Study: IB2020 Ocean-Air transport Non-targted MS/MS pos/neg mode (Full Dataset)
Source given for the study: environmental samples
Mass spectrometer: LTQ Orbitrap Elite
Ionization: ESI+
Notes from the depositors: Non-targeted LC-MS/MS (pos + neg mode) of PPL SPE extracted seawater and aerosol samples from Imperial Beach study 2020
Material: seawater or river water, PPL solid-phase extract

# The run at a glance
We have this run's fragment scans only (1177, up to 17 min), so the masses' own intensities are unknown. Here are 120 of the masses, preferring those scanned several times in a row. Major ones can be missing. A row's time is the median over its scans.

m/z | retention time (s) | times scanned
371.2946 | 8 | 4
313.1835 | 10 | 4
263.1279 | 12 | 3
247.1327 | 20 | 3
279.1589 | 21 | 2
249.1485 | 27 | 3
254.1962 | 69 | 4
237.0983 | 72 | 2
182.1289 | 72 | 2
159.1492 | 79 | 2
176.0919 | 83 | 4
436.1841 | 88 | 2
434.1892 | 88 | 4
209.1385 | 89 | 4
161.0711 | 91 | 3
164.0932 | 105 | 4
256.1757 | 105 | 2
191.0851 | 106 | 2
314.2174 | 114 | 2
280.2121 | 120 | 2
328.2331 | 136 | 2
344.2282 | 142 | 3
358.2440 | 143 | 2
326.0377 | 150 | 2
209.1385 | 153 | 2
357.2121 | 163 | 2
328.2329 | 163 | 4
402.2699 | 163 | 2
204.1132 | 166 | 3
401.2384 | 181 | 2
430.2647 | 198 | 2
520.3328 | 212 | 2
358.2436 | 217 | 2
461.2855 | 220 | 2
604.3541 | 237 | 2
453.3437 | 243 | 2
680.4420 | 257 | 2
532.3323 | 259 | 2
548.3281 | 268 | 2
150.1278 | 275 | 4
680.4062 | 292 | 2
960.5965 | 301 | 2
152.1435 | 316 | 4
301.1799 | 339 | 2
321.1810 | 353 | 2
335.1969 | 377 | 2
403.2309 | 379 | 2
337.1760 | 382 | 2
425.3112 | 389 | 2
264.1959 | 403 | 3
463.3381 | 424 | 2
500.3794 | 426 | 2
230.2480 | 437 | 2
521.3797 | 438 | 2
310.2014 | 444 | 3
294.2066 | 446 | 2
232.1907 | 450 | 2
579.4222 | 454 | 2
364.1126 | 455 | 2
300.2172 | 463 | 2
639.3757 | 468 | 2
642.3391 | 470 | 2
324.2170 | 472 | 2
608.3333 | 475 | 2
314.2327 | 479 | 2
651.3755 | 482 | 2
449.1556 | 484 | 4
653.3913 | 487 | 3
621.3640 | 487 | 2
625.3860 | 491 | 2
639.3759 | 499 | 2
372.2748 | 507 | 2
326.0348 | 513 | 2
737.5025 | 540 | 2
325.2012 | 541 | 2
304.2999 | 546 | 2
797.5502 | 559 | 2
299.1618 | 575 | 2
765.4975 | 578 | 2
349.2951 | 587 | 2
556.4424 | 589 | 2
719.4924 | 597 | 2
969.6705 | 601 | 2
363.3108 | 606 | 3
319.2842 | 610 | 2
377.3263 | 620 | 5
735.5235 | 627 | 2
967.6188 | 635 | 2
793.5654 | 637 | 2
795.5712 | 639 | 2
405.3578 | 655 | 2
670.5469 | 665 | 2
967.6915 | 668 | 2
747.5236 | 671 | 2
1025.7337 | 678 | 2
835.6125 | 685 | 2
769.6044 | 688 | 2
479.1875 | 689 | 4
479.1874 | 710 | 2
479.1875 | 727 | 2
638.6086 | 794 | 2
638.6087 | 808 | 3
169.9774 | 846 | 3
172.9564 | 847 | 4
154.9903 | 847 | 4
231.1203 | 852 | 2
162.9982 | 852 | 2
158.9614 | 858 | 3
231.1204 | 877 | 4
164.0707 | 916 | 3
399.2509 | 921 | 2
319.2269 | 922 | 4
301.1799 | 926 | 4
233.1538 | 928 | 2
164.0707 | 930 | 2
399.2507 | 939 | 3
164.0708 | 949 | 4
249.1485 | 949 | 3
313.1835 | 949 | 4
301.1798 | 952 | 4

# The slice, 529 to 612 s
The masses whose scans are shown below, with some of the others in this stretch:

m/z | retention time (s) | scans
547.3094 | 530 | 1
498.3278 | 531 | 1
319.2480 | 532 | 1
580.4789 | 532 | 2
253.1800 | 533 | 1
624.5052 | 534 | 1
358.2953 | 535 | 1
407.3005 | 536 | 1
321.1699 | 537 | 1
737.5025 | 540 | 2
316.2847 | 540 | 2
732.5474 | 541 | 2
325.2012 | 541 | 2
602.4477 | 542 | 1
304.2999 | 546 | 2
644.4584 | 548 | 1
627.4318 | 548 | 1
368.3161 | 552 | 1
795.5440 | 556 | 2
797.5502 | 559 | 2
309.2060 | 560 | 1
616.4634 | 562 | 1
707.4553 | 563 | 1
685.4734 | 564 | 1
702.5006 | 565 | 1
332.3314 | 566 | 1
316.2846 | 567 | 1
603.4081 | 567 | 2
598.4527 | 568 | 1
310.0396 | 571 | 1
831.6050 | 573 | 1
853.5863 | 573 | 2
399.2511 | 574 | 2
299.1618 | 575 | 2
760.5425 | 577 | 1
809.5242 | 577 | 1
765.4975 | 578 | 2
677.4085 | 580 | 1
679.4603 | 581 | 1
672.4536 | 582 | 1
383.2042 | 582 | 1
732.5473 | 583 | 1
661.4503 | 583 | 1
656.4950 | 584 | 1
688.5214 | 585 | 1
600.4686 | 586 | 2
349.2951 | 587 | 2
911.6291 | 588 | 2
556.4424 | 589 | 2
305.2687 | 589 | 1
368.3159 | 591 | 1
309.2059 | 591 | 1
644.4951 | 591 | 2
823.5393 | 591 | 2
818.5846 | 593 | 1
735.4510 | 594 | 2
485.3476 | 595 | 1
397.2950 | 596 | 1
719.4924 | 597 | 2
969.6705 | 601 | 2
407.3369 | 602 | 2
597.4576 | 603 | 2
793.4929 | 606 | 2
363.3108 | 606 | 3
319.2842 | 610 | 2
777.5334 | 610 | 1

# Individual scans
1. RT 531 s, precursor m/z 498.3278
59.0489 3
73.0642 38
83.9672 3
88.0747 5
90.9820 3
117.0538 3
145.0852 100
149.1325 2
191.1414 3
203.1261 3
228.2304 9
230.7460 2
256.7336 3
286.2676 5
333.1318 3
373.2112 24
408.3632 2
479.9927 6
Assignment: Ion C23H48NO10+, likely [M+NH4]+ of C23H44O10; structure open. A better scan would help confirm this. Estimated probability 0.85.
Assigned peaks: m/z 228.2304 C14H30NO+ | m/z 145.0852 C7H13O3+ | m/z 73.0642 C4H9O+

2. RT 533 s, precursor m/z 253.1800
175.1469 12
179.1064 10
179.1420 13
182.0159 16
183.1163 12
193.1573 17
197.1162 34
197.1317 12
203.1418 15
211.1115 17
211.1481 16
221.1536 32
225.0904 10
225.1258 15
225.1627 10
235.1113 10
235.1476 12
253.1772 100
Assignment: Ion C15H25O3+, likely [M+H]+ of C15H24O3; structure open.

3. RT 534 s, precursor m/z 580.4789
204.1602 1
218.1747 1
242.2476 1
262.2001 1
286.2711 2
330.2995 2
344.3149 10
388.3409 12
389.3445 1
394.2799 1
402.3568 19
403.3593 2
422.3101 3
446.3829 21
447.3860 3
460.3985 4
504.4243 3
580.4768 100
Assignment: Tentative formulas, best first: C31H66NO8+, score 0.71. If C31H66NO8+: peaks explained: 504.4243 C28H58NO6+, 460.3985 C26H54NO5+, 446.3829 C25H52NO5+, 422.3101 C21H44NO7+, 402.3568 C23H48NO4+, 388.3409 C22H46NO4+, 344.3149 C20H42NO3+, 330.2995 C19H40NO3+, 262.2001 C13H28NO4+, 242.2476 C15H32NO+, 218.1747 C11H24NO3+.

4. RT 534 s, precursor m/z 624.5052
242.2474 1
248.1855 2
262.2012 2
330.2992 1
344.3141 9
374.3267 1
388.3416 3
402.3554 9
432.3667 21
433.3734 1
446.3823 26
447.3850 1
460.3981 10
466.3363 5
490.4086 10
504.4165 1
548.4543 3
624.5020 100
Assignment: Tentative formulas, best first: C33H70NO9+, score 0.47.

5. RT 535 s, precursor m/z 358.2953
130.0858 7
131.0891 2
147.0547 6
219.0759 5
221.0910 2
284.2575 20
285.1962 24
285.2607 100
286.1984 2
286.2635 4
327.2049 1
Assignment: Best ion formula, uncertain: C20H40NO4+. Much of the strong signal is not assigned to this ion.

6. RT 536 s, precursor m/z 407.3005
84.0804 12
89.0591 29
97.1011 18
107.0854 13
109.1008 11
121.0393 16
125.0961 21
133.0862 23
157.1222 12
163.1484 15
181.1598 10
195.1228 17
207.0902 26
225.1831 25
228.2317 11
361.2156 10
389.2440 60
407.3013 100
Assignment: Small ions: 109.1008 C8H13+, 107.0854 C8H11+, 97.1011 C7H13+, 89.0591 C4H9O2+, 84.0804 C5H10N+. Often a marker: 89.0591 (polyethylene glycol unit), 84.0804 (lysine or pipecolate immonium); isomers are possible.

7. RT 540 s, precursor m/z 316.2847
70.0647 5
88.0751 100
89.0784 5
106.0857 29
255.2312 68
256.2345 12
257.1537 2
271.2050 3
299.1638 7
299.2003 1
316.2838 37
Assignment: [M+H]+ of C18H37NO3; probably N,N-bis(2-hydroxyethyl)tetradecanamide, CCCCCCCCCCCCCC(=O)N(CCO)CCO or a near isomer. Estimated probability 0.71.
Assigned peaks: m/z 316.2838 C18H38NO3+ precursor | m/z 255.2312 C16H31O2+ (C2H7NO lost) | m/z 106.0857 C4H12NO2+ | m/z 88.0751 C4H10NO+ | m/z 70.0647 C4H8N+

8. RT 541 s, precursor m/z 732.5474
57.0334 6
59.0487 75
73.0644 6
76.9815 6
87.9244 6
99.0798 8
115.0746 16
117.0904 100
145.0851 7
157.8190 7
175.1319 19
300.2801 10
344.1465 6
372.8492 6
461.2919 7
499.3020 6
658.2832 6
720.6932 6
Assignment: Likely PPG (12), CC(O)COC(C)COC(C)COC(C)COC(C)COC(C)COC(C)COC(C)COC(C)COC(C)COC(C)COC(C)CO (C36H74O13, [M+NH4]+). Estimated probability 0.89.
Ranked candidates for C36H74O13 [M+NH4]+: PPG (12), CC(O)COC(C)COC(C)COC(C)COC(C)COC(C)COC(C)COC(C)COC(C)COC(C)COC(C)COC(C)CO 0.89 | other 0.11
Assigned peaks: m/z 300.2801 C22H36+• | m/z 175.1319 C9H19O3+ | m/z 145.0851 C7H13O3+ | m/z 117.0904 C6H13O2+ | m/z 115.0746 C6H11O2+ | m/z 99.0798 C6H11O+ | m/z 73.0644 C4H9O+ | m/z 59.0487 C3H7O+ | m/z 57.0334 C3H5O+

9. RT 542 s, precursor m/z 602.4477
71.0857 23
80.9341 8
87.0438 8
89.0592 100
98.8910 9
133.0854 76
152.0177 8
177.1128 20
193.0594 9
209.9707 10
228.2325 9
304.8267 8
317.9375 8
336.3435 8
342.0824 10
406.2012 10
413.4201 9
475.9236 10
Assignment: Best ion formula, uncertain: C29H64NO11+. A better scan would help confirm this. Estimated probability 0.70.
Assigned peaks: m/z 152.0177 C3H6NO6+ | m/z 133.0854 C6H13O3+ | m/z 89.0592 C4H9O2+ | m/z 87.0438 C4H7O2+ | m/z 71.0857 C5H11+

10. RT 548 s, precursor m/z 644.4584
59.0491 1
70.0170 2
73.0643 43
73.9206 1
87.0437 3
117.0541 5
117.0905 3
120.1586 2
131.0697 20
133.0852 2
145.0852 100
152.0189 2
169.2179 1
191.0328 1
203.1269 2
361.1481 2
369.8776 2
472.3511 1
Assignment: Ion C31H66NO12+, likely [M+NH4]+ of C31H62O12; structure open. Estimated probability 0.72.
Assigned peaks: m/z 145.0852 C7H13O3+ | m/z 131.0697 C6H11O3+ | m/z 117.0541 C5H9O3+ | m/z 73.0643 C4H9O+

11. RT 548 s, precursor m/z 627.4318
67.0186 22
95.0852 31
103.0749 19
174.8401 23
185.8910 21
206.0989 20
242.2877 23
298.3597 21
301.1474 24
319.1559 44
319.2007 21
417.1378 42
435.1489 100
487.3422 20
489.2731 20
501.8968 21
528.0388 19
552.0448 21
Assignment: Best ion formula, uncertain: C31H63O12+. Another ion of the same compound would help confirm this.

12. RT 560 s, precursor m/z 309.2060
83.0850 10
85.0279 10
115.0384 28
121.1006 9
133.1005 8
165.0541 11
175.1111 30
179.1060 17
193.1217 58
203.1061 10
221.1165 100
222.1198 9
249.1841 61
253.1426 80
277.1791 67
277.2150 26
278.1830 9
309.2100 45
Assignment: Ion C18H29O4+, likely [M+H]+ of C18H28O4; structure open. Estimated probability 0.72.
Assigned peaks: m/z 277.1791 C17H25O3+ (CH4O lost) | m/z 253.1426 C14H21O4+ (C4H8 lost) | m/z 249.1841 C16H25O2+ (C2H4O2 lost) | m/z 221.1165 C13H17O3+ (C5H12O lost) | m/z 193.1217 C12H17O2+ (C6H12O2 lost) | m/z 179.1060 C11H15O2+ (C7H14O2 lost) | m/z 175.1111 C12H15O+ (C6H14O3 lost) | m/z 165.0541 C9H9O3+ (C9H20O lost) | m/z 133.1005 C10H13+ (C8H16O4 lost) | m/z 121.1006 C9H13+ (C9H16O4 lost) | m/z 115.0384 C5H7O3+ (C13H22O lost) | m/z 85.0279 C4H5O2+ | m/z 83.0850 C6H11+

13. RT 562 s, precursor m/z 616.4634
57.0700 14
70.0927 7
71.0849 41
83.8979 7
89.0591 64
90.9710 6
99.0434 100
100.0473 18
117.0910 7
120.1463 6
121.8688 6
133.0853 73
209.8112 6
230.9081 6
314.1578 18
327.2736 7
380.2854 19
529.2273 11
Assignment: [M+NH4]+ of C30H62O11; a weak lead is CCCCCCCCCCOCCOCCOCCOCCOCCOCCOCCOCCOCCOCCO or something close to it. Estimated probability 0.51.
Ranked candidates for C30H62O11 [M+NH4]+: CCCCCCCCCCOCCOCCOCCOCCOCCOCCOCCOCCOCCOCCO 0.36 | other 0.64
Assigned peaks: m/z 314.1578 C15H24NO6+ | m/z 133.0853 C6H13O3+ | m/z 117.0910 C6H13O2+ | m/z 99.0434 C5H7O2+ | m/z 89.0591 C4H9O2+ | m/z 71.0849 C5H11+ | m/z 57.0700 C4H9+

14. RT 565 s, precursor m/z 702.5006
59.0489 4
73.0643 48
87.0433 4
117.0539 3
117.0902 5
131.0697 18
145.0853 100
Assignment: Best ion formula, uncertain: C34H72NO13+. Estimated probability 0.68.
Assigned peaks: m/z 145.0853 C7H13O3+ | m/z 131.0697 C6H11O3+ | m/z 117.0902 C6H13O2+ | m/z 73.0643 C4H9O+

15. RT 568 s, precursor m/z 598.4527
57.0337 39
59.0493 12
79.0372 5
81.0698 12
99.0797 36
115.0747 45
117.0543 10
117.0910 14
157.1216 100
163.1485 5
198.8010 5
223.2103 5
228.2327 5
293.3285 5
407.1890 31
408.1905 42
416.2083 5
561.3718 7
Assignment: Ion C30H64NO10+, likely [M+NH4]+ of C30H60O10; structure open. Estimated probability 0.86.
Ranked candidates for C30H60O10 [M+NH4]+: C=CCOCC(C)OCC(C)OCC(C)OCC(C)OCC(C)OCC(C)OCC(C)OCC(C)OCC(C)O (in silico) 0.18 | C=CCOC(C)COC(C)COC(C)COC(C)COC(C)COC(C)COC(C)COC(C)COC(C)CO (in silico) 0.05 | other 0.77
Assigned peaks: m/z 157.1216 C9H17O2+ | m/z 117.0910 C6H13O2+ | m/z 117.0543 C5H9O3+ | m/z 115.0747 C6H11O2+ | m/z 99.0797 C6H11O+ | m/z 81.0698 C6H9+ | m/z 59.0493 C3H7O+ | m/z 57.0337 C3H5O+

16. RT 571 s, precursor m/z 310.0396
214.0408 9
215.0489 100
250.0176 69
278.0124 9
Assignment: Tentatively methyl 2-[2-(2,6-dichloroanilino)phenyl]acetate, COC(=O)Cc1ccccc1Nc1c(Cl)cccc1Cl (C15H13Cl2NO2, [M+H]+). Estimated probability 0.66.
Ranked candidates for C15H13Cl2NO2 [M+H]+: methyl 2-[2-(2,6-dichloroanilino)phenyl]acetate, COC(=O)Cc1ccccc1Nc1c(Cl)cccc1Cl 0.66 | other 0.34
Assigned peaks: m/z 278.0124 C14H10Cl2NO+ (CH4O lost) | m/z 250.0176 C13H10Cl2N+ (C2H4O2 lost) | m/z 215.0489 C13H10ClN+• | m/z 214.0408 C13H9ClN+ (C2H5ClO2 lost)

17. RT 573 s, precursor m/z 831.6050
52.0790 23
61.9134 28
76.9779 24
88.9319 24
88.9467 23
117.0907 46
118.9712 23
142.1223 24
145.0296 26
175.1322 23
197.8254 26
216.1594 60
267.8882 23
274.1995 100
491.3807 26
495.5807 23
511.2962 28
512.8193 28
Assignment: Best ion formula, uncertain: C42H87O15+. A better scan would help confirm this.

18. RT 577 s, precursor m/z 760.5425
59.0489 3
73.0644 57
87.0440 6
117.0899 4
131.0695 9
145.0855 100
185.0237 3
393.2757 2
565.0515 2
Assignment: Small ions: 145.0855 C7H13O3+, 131.0695 C6H11O3+, 87.0440 C4H7O2+, 73.0644 C4H9O+.

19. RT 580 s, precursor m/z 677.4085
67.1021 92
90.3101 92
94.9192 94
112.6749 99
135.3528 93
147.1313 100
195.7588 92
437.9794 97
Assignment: Best ion formula, uncertain: C32H62NaO13+. Another ion of the same compound would help confirm this. Much of the strong signal is not assigned to this ion.

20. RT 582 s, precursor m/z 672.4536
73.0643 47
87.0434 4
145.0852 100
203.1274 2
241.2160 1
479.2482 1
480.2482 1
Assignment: Ion C32H66NO13+, likely [M+NH4]+ of C32H62O13; structure open. Estimated probability 0.88.
Assigned peaks: m/z 145.0852 C7H13O3+ | m/z 73.0643 C4H9O+

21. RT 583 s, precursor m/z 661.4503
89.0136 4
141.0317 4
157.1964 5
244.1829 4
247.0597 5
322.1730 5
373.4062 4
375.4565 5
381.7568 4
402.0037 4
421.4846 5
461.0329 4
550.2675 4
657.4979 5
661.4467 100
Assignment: Best ion formula, uncertain: C35H65O11+. A better scan would help confirm this.

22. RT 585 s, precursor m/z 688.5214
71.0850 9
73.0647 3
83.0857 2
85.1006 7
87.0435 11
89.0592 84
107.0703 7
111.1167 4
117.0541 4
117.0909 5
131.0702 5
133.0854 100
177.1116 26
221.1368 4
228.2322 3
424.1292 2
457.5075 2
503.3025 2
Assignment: Ion C34H74NO12+, likely [M+NH4]+ of C34H70O12; structure open. Estimated probability 0.85.
Ranked candidates for C34H70O12 [M+NH4]+: CCCCCCCCCCCCOCCOCCOCCOCCOCCOCCOCCOCCOCCOCCOCCO 0.36 | CCCCCCCCCCC(C)OCCOCCOCCOCCOCCOCCOCCOCCOCCOCCOCCO (in silico) 0.04 | other 0.60
Assigned peaks: m/z 221.1368 C10H21O5+ | m/z 177.1116 C8H17O4+ | m/z 133.0854 C6H13O3+ | m/z 131.0702 C6H11O3+ | m/z 117.0909 C6H13O2+ | m/z 117.0541 C5H9O3+ | m/z 107.0703 C4H11O3+ | m/z 89.0592 C4H9O2+ | m/z 87.0435 C4H7O2+ | m/z 85.1006 C6H13+ | m/z 71.0850 C5H11+

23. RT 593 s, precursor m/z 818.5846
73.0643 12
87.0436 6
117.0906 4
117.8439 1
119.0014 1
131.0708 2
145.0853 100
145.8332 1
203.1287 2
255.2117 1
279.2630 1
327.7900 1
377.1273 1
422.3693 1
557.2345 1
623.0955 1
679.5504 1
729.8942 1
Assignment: Small ions: 145.0853 C7H13O3+, 87.0436 C4H7O2+, 73.0643 C4H9O+.

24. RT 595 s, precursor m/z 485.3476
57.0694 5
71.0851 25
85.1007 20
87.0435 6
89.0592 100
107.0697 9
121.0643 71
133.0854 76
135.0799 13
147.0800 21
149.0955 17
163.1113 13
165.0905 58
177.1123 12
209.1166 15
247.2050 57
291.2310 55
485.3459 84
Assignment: [M+H]+ of C27H48O7; a weak lead is CCCCCCCCCc1ccc(OCCOCCOCCOCCOCCOCCO)cc1 or something close to it. Estimated probability 0.53.
Ranked candidates for C27H48O7 [M+H]+: CCCCCCCCCc1ccc(OCCOCCOCCOCCOCCOCCO)cc1 0.32 | CCCCCCC(C)(C)c1ccc(OCCOCCOCCOCCOCCOCCO)cc1 0.12 | CCC(C)CCC(CC)c1ccc(OCCOCCOCCOCCOCCOCCO)cc1 0.04 | other 0.52
Assigned peaks: m/z 485.3459 C27H49O7+ precursor | m/z 291.2310 C19H31O2+ (C8H18O5 lost) | m/z 247.2050 C17H27O+ | m/z 209.1166 C12H17O3+ | m/z 165.0905 C10H13O2+ | m/z 163.1113 C11H15O+ | m/z 149.0955 C10H13O+ | m/z 147.0800 C10H11O+ | m/z 135.0799 C9H11O+ | m/z 121.0643 C8H9O+ | m/z 107.0697 C4H11O3+ | m/z 87.0435 C4H7O2+ | m/z 85.1007 C6H13+ | m/z 71.0851 C5H11+ | m/z 57.0694 C4H9+

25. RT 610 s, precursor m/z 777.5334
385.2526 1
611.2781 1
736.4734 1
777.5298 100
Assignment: Best ion formula, uncertain: C39H78NaO13+. Another ion of the same compound would help confirm this.

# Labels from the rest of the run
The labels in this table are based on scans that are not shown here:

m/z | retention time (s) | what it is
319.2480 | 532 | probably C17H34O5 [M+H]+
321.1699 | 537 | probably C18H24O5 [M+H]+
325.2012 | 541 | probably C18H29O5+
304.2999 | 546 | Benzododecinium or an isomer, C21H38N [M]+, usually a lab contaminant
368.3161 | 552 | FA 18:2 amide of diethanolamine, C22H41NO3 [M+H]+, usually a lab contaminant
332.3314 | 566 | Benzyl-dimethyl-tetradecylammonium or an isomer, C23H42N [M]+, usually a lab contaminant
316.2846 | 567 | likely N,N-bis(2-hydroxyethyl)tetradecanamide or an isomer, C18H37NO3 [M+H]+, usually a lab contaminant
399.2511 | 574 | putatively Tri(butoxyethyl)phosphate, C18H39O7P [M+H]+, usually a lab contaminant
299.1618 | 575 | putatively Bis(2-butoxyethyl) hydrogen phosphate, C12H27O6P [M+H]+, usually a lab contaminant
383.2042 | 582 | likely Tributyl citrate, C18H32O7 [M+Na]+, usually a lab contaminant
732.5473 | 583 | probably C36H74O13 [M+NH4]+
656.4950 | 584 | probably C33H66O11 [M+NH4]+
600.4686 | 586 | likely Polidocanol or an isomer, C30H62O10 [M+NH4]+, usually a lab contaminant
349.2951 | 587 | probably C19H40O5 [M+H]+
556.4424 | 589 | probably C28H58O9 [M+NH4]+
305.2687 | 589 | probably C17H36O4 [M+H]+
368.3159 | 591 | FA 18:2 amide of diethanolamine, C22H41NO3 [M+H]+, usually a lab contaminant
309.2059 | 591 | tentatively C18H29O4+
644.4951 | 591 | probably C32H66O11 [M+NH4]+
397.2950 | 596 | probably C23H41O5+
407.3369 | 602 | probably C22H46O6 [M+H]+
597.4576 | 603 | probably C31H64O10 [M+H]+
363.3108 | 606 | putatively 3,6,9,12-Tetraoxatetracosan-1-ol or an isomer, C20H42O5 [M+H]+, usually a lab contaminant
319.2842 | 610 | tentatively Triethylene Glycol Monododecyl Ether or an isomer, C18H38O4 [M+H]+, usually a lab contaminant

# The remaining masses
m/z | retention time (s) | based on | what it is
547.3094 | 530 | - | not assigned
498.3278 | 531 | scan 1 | probably C23H44O10 [M+NH4]+
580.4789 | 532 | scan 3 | not assigned
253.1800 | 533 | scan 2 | probably C15H24O3 [M+H]+
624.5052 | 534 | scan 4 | not assigned
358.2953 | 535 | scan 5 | tentatively C20H40NO4+ (the spectrum may be mixed)
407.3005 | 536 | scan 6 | not assigned
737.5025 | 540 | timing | probably [M+Na]+ of the molecule that gives 732.5474 (likely PPG (12)), usually a lab contaminant
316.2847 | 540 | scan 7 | likely N,N-bis(2-hydroxyethyl)tetradecanamide or an isomer, C18H37NO3 [M+H]+, usually a lab contaminant
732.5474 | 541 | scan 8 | likely PPG (12), C36H74O13 [M+NH4]+, usually a lab contaminant
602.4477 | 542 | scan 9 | tentatively C29H64NO11+
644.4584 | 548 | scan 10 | probably C31H62O12 [M+NH4]+
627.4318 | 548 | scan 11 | tentatively C31H63O12+
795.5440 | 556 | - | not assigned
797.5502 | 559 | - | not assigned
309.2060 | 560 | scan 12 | probably C18H28O4 [M+H]+
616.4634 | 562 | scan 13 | tentatively CCCCCCCCCCOCCOCCOCCOCCOCCOCCOCCOCCOCCOCCO or an isomer, C30H62O11 [M+NH4]+, usually a lab contaminant
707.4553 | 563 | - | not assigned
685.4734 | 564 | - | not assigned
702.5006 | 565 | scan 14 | tentatively C34H72NO13+
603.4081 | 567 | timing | probably [M+Na]+ of the molecule that gives 598.4527 (C30H60O10)
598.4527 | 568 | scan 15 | probably C30H60O10 [M+NH4]+
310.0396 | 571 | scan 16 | tentatively methyl 2-[2-(2,6-dichloroanilino)phenyl]acetate, C15H13Cl2NO2 [M+H]+
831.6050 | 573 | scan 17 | tentatively C42H87O15+
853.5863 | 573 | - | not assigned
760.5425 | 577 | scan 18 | not assigned
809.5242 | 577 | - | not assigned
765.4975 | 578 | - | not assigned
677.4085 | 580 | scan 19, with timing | probably [M+Na]+ of the molecule that gives 672.4536 (C32H62O13)
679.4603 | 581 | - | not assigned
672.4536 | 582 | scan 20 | probably C32H62O13 [M+NH4]+
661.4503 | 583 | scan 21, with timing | tentatively C35H65O11+, though it may just be [M+Na]+ of the molecule that gives 656.4950 (C33H66O11)
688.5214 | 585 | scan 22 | probably C34H70O12 [M+NH4]+
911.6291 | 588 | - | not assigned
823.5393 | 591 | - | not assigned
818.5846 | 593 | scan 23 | not assigned
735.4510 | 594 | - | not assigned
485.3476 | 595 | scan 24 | tentatively CCCCCCCCCc1ccc(OCCOCCOCCOCCOCCOCCO)cc1 or an isomer, C27H48O7 [M+H]+, usually a lab contaminant
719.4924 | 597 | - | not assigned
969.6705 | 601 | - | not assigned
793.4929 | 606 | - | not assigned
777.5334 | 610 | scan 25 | tentatively C39H78NaO13+

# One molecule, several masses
- At 541 s, 2 masses probably come from one molecule, likely PPG (12) (C36H74O13), usually a lab contaminant: 732.5474 [M+NH4]+ and 737.5025 [M+Na]+.
- At 568 s, 2 masses probably come from one molecule, C30H60O10: 598.4527 [M+NH4]+ and 603.4081 [M+Na]+.
- At 582 s, 2 masses probably come from one molecule, C32H62O13: 672.4536 [M+NH4]+ and 677.4085 [M+Na]+.